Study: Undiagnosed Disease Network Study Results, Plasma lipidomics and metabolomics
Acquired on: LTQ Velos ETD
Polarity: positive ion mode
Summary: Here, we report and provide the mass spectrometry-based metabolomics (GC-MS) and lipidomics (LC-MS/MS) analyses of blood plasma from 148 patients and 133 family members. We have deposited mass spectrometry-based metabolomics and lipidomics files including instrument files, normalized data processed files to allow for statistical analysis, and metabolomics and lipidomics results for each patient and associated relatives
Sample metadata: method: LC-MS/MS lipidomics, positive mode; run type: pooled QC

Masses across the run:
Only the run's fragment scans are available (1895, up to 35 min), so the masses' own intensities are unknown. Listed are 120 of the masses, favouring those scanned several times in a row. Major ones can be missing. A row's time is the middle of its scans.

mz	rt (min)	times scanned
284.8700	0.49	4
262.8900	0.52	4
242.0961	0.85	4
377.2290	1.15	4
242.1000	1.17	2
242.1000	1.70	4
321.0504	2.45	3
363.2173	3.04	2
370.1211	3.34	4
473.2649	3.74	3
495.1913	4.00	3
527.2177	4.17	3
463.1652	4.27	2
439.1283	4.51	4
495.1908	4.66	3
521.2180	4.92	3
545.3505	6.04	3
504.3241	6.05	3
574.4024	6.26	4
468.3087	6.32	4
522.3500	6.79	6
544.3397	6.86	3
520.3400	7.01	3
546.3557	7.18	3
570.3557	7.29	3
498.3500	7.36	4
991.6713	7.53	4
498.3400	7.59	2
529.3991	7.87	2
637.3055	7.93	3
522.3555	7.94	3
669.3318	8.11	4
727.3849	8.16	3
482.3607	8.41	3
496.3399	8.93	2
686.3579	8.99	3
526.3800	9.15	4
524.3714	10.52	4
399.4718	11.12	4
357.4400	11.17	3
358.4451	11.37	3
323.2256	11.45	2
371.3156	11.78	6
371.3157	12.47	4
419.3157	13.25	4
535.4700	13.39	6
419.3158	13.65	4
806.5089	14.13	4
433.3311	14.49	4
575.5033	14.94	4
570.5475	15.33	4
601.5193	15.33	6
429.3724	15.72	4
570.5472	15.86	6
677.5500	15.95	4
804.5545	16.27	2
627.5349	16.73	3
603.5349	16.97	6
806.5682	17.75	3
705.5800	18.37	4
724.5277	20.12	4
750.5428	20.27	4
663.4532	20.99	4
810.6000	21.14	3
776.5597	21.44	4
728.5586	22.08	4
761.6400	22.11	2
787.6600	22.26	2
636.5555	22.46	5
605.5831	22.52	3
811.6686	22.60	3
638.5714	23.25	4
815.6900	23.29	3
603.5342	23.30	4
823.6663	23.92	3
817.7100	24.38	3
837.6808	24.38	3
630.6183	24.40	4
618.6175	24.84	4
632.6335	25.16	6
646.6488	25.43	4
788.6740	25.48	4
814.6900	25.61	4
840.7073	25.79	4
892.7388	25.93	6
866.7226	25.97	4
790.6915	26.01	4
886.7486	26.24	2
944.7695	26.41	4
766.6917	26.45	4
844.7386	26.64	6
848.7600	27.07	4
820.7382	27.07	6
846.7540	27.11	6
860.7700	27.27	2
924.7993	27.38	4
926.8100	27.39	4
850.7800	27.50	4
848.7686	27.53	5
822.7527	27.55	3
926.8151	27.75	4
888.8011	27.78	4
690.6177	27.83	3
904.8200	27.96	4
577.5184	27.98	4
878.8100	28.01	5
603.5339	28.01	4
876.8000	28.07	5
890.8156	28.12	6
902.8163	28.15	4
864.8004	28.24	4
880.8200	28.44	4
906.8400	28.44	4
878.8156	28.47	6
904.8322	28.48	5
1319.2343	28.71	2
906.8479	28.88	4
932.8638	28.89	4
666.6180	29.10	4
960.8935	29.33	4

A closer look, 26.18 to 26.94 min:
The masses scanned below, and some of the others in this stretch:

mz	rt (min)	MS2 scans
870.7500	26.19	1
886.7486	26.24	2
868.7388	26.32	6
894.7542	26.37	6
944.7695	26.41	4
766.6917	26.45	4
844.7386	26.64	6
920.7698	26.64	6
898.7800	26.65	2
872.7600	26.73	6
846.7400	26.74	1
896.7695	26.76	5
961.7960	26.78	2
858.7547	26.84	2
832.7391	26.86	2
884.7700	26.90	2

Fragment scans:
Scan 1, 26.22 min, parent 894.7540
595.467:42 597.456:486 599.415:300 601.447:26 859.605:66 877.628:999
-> Ion formula probably C57H100NO6+. Much of the strong signal is not assigned to this ion.

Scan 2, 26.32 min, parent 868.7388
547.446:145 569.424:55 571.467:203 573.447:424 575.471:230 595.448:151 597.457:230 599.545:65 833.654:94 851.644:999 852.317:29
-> Ion formula C55H98NO6+; adduct and structure open. A better scan would help confirm this. Much of the strong signal is not assigned to this ion.

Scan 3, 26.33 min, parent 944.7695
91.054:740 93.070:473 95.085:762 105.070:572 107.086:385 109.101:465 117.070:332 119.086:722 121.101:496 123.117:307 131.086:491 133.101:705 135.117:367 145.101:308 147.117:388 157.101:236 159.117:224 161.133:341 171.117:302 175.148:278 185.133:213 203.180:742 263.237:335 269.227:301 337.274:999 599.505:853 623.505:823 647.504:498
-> Level 3: TG 58:10 | C61H98O6 | [M+NH4]+. Only the total of carbons and double bonds is known.
Peak formulas, by exact mass: 91.054 = C7H7+; 93.070 = C7H9+; 95.085 = C7H11+; 105.070 = C8H9+; 107.086 = C8H11+; 109.101 = C8H13+; 117.070 = C9H9+; 119.086 = C9H11+; 121.101 = C9H13+; 123.117 = C9H15+; 131.086 = C10H11+; 133.101 = C10H13+; 135.117 = C10H15+; 145.101 = C11H13+; 147.117 = C11H15+; 157.101 = C12H13+; 159.117 = C12H15+; 161.133 = C12H17+; 171.117 = C13H15+; 175.148 = C13H19+; 185.133 = C14H17+; 203.180 = C15H23+; 263.237 = C18H31O+; 269.227 = C20H29+; 337.274 = C21H37O3+; 599.505 = C39H67O4+; 623.505 = C41H67O4+; 647.504 = C43H67O4+

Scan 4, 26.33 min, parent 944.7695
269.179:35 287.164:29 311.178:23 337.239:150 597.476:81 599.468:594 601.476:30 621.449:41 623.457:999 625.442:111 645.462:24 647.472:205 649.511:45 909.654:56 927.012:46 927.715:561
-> Ion formula probably C61H102NO6+. Estimated probability 0.79.
Peak formulas, by exact mass: 337.239 = C23H31NO+•; 599.468 = C38H63O5+; 621.449 = C40H61O5+; 623.457 = C39H61NO5+•

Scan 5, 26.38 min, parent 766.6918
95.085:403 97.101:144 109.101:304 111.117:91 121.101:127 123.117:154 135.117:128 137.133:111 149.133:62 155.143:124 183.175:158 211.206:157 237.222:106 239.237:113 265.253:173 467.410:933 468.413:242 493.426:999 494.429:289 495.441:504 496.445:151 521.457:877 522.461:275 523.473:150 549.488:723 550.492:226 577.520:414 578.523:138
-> triacylglycerol; TG 44:1; C47H88O6; [M+NH4]+. Sum composition; the individual chains are not resolved.
Peak formulas, by exact mass: 95.085 = C7H11+; 97.101 = C7H13+; 109.101 = C8H13+; 111.117 = C8H15+; 121.101 = C9H13+; 123.117 = C9H15+; 135.117 = C10H15+; 137.133 = C10H17+; 149.133 = C11H17+; 155.143 = C10H19O+; 183.175 = C12H23O+; 211.206 = C14H27O+; 237.222 = C16H29O+; 239.237 = C16H31O+; 265.253 = C18H33O+; 467.410 = C29H55O4+; 493.426 = C31H57O4+; 495.441 = C31H59O4+; 521.457 = C33H61O4+; 523.473 = C33H63O4+; 549.488 = C35H65O4+; 577.520 = C37H69O4+

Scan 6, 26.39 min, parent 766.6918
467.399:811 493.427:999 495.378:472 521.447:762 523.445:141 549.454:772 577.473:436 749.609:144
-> Ion formula C47H92NO6+; adduct and structure open. A better scan would help confirm this.

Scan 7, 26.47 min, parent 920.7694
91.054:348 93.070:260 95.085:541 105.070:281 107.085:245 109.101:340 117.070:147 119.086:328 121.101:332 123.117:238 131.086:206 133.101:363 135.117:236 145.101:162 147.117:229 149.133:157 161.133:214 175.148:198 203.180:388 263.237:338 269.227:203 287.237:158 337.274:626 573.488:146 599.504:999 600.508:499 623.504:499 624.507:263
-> [M+NH4]+ of TG 56:8, C59H98O6 (rule-based lipid annotation).
Peak formulas, by exact mass: 91.054 = C7H7+; 93.070 = C7H9+; 95.085 = C7H11+; 105.070 = C8H9+; 107.085 = C8H11+; 109.101 = C8H13+; 117.070 = C9H9+; 119.086 = C9H11+; 121.101 = C9H13+; 123.117 = C9H15+; 131.086 = C10H11+; 133.101 = C10H13+; 135.117 = C10H15+; 145.101 = C11H13+; 147.117 = C11H15+; 149.133 = C11H17+; 161.133 = C12H17+; 175.148 = C13H19+; 203.180 = C15H23+; 263.237 = C18H31O+; 269.227 = C20H29+; 287.237 = C20H31O+; 337.274 = C21H37O3+; 573.488 = C37H65O4+; 599.504 = C39H67O4+; 623.504 = C41H67O4+

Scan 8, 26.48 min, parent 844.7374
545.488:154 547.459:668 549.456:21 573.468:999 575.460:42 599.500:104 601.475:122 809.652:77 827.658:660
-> Ion formula probably C53H98NO6+. Much of the strong signal is not assigned to this ion.

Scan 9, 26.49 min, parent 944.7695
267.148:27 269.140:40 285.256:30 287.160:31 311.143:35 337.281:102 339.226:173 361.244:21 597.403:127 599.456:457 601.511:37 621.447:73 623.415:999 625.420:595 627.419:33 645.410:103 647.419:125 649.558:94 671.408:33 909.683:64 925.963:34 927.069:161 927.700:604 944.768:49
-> Ion formula probably C61H102NO6+.

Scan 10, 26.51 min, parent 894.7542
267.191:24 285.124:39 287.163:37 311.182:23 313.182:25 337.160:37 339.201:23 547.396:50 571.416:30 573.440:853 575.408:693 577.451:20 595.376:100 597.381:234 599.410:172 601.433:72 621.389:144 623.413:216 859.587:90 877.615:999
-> Ion formula probably C57H100NO6+. Much of the strong signal is not assigned to this ion.

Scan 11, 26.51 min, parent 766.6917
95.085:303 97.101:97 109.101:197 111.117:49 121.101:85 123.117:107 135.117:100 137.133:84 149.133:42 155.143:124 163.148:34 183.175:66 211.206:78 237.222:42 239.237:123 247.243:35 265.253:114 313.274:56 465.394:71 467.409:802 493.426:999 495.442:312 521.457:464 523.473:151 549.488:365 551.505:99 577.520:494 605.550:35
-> [M+NH4]+ of TG 44:1, C47H88O6 (rule-based lipid annotation). Only the total of carbons and double bonds is known.
Peak formulas, by exact mass: 95.085 = C7H11+; 97.101 = C7H13+; 109.101 = C8H13+; 111.117 = C8H15+; 121.101 = C9H13+; 123.117 = C9H15+; 135.117 = C10H15+; 137.133 = C10H17+; 149.133 = C11H17+; 155.143 = C10H19O+; 183.175 = C12H23O+; 211.206 = C14H27O+; 237.222 = C16H29O+; 239.237 = C16H31O+; 265.253 = C18H33O+; 313.274 = C19H37O3+; 465.394 = C29H53O4+; 467.409 = C29H55O4+; 493.426 = C31H57O4+; 495.442 = C31H59O4+; 521.457 = C33H61O4+; 523.473 = C33H63O4+; 549.488 = C35H65O4+; 551.505 = C35H67O4+; 577.520 = C37H69O4+

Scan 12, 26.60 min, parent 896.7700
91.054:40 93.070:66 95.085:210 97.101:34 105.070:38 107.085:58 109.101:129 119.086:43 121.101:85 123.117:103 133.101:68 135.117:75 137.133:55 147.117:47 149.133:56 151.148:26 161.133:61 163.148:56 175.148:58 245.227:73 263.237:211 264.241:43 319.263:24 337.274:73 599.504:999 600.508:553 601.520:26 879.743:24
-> Level 3: TG 54:6 | C57H98O6 | [M+NH4]+. Sum composition; the individual chains are not resolved.
Peak formulas, by exact mass: 91.054 = C7H7+; 93.070 = C7H9+; 95.085 = C7H11+; 107.085 = C8H11+; 109.101 = C8H13+; 119.086 = C9H11+; 121.101 = C9H13+; 123.117 = C9H15+; 133.101 = C10H13+; 135.117 = C10H15+; 137.133 = C10H17+; 147.117 = C11H15+; 149.133 = C11H17+; 161.133 = C12H17+; 163.148 = C12H19+; 175.148 = C13H19+; 245.227 = C18H29+; 263.237 = C18H31O+; 337.274 = C21H37O3+; 599.504 = C39H67O4+

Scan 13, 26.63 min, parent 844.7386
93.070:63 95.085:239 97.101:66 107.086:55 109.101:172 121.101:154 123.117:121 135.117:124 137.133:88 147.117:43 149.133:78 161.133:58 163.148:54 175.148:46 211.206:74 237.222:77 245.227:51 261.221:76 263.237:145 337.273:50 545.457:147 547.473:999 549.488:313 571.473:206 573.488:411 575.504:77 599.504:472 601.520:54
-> triacylglycerol; TG 50:4; C53H94O6; [M+NH4]+.
Peak formulas, by exact mass: 93.070 = C7H9+; 95.085 = C7H11+; 97.101 = C7H13+; 107.086 = C8H11+; 109.101 = C8H13+; 121.101 = C9H13+; 123.117 = C9H15+; 135.117 = C10H15+; 137.133 = C10H17+; 147.117 = C11H15+; 149.133 = C11H17+; 161.133 = C12H17+; 163.148 = C12H19+; 175.148 = C13H19+; 211.206 = C14H27O+; 237.222 = C16H29O+; 245.227 = C18H29+; 261.221 = C18H29O+; 263.237 = C18H31O+; 337.273 = C21H37O3+; 545.457 = C35H61O4+; 547.473 = C35H63O4+; 549.488 = C35H65O4+; 571.473 = C37H63O4+; 573.488 = C37H65O4+; 575.504 = C37H67O4+; 599.504 = C39H67O4+; 601.520 = C39H69O4+

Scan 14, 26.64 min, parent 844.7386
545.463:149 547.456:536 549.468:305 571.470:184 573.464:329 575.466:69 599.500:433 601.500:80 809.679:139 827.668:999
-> Ion formula C53H98NO6+; adduct and structure open. Much of the strong signal is not assigned to this ion.

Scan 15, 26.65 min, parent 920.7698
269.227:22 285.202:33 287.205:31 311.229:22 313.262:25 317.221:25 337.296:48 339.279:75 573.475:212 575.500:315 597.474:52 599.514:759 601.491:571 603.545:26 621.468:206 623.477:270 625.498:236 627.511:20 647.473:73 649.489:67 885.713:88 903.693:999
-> Ion formula probably C59H102NO6+.

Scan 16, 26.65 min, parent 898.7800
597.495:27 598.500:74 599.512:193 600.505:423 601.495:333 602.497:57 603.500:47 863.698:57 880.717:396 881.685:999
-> Ion formula probably C57H102NO6+. The selected precursor is its M+2 isotope peak.

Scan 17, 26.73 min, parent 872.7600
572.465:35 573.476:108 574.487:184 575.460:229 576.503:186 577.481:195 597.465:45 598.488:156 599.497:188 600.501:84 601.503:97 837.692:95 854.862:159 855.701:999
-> Ion formula probably C55H100NO6+. The selected precursor is its M+2 isotope peak.

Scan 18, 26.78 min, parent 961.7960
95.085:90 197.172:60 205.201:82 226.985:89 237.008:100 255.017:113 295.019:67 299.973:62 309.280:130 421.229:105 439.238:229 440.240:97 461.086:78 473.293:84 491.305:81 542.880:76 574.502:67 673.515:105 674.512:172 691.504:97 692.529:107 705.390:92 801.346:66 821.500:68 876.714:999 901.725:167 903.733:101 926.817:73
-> Ion formula probably C61H105N2O6+. Another ion of the same compound would help confirm this. Estimated probability 0.54.
Peak formulas, by exact mass: 95.085 = C7H11+; 309.280 = C20H37O2+; 421.229 = C29H29N2O+; 439.238 = C29H31N2O2+; 491.305 = C34H39N2O+; 574.502 = C33H68NO6+; 673.515 = C40H69N2O6+; 674.512 = C44H68NO4+; 691.504 = C43H67N2O5+; 901.725 = C59H97O6+; 903.733 = C58H97NO6+•

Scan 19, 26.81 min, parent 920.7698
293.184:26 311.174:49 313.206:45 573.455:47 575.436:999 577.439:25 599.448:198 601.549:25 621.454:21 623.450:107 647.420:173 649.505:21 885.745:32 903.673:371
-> Ion formula C59H102NO6+; adduct and structure open. Estimated probability 0.92.
Peak formulas, by exact mass: 575.436 = C38H57NO3+•

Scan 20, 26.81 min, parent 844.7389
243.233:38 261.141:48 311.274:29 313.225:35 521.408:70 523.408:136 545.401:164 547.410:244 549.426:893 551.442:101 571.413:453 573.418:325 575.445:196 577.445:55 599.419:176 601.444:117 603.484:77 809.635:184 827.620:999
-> Ion formula probably C53H98NO6+. A better scan would help confirm this. Much of the strong signal is not assigned to this ion.

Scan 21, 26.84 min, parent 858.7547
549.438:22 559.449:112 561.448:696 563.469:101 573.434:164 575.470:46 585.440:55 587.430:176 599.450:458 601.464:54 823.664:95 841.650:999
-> Ion formula C54H100NO6+; adduct and structure open. A better scan would help confirm this. Much of the strong signal is not assigned to this ion.

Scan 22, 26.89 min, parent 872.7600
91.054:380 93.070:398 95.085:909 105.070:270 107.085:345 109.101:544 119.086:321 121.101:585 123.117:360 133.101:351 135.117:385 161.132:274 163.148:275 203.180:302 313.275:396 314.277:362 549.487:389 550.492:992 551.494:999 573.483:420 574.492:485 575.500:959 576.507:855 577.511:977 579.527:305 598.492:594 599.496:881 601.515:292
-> Ion formula C55H100NO6+; adduct and structure open. The selected precursor is its M+2 isotope peak.

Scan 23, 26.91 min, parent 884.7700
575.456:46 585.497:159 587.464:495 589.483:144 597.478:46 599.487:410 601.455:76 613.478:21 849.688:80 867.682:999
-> Ion formula probably C56H102NO6+. A better scan would help confirm this.

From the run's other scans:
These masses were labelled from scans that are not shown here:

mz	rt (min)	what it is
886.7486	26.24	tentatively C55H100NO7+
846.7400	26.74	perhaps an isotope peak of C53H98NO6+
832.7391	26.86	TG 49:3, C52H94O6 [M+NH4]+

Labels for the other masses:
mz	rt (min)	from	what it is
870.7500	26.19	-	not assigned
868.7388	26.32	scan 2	probably C55H98NO6+ (the spectrum may be mixed)
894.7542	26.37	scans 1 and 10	tentatively C57H100NO6+ (the spectrum may be mixed)
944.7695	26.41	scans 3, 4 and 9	TG 58:10, C61H98O6 [M+NH4]+
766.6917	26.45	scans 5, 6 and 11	TG 44:1, C47H88O6 [M+NH4]+
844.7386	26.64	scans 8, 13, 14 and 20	TG 50:4, C53H94O6 [M+NH4]+
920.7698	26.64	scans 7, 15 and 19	TG 56:8, C59H98O6 [M+NH4]+
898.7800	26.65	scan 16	perhaps an isotope peak of C57H102NO6+
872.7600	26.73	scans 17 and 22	perhaps an isotope peak of C55H100NO6+
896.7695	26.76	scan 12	TG 54:6, C57H98O6 [M+NH4]+
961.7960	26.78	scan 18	tentatively C61H105N2O6+
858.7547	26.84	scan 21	probably C54H100NO6+ (the spectrum may be mixed)
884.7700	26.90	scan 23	tentatively C56H102NO6+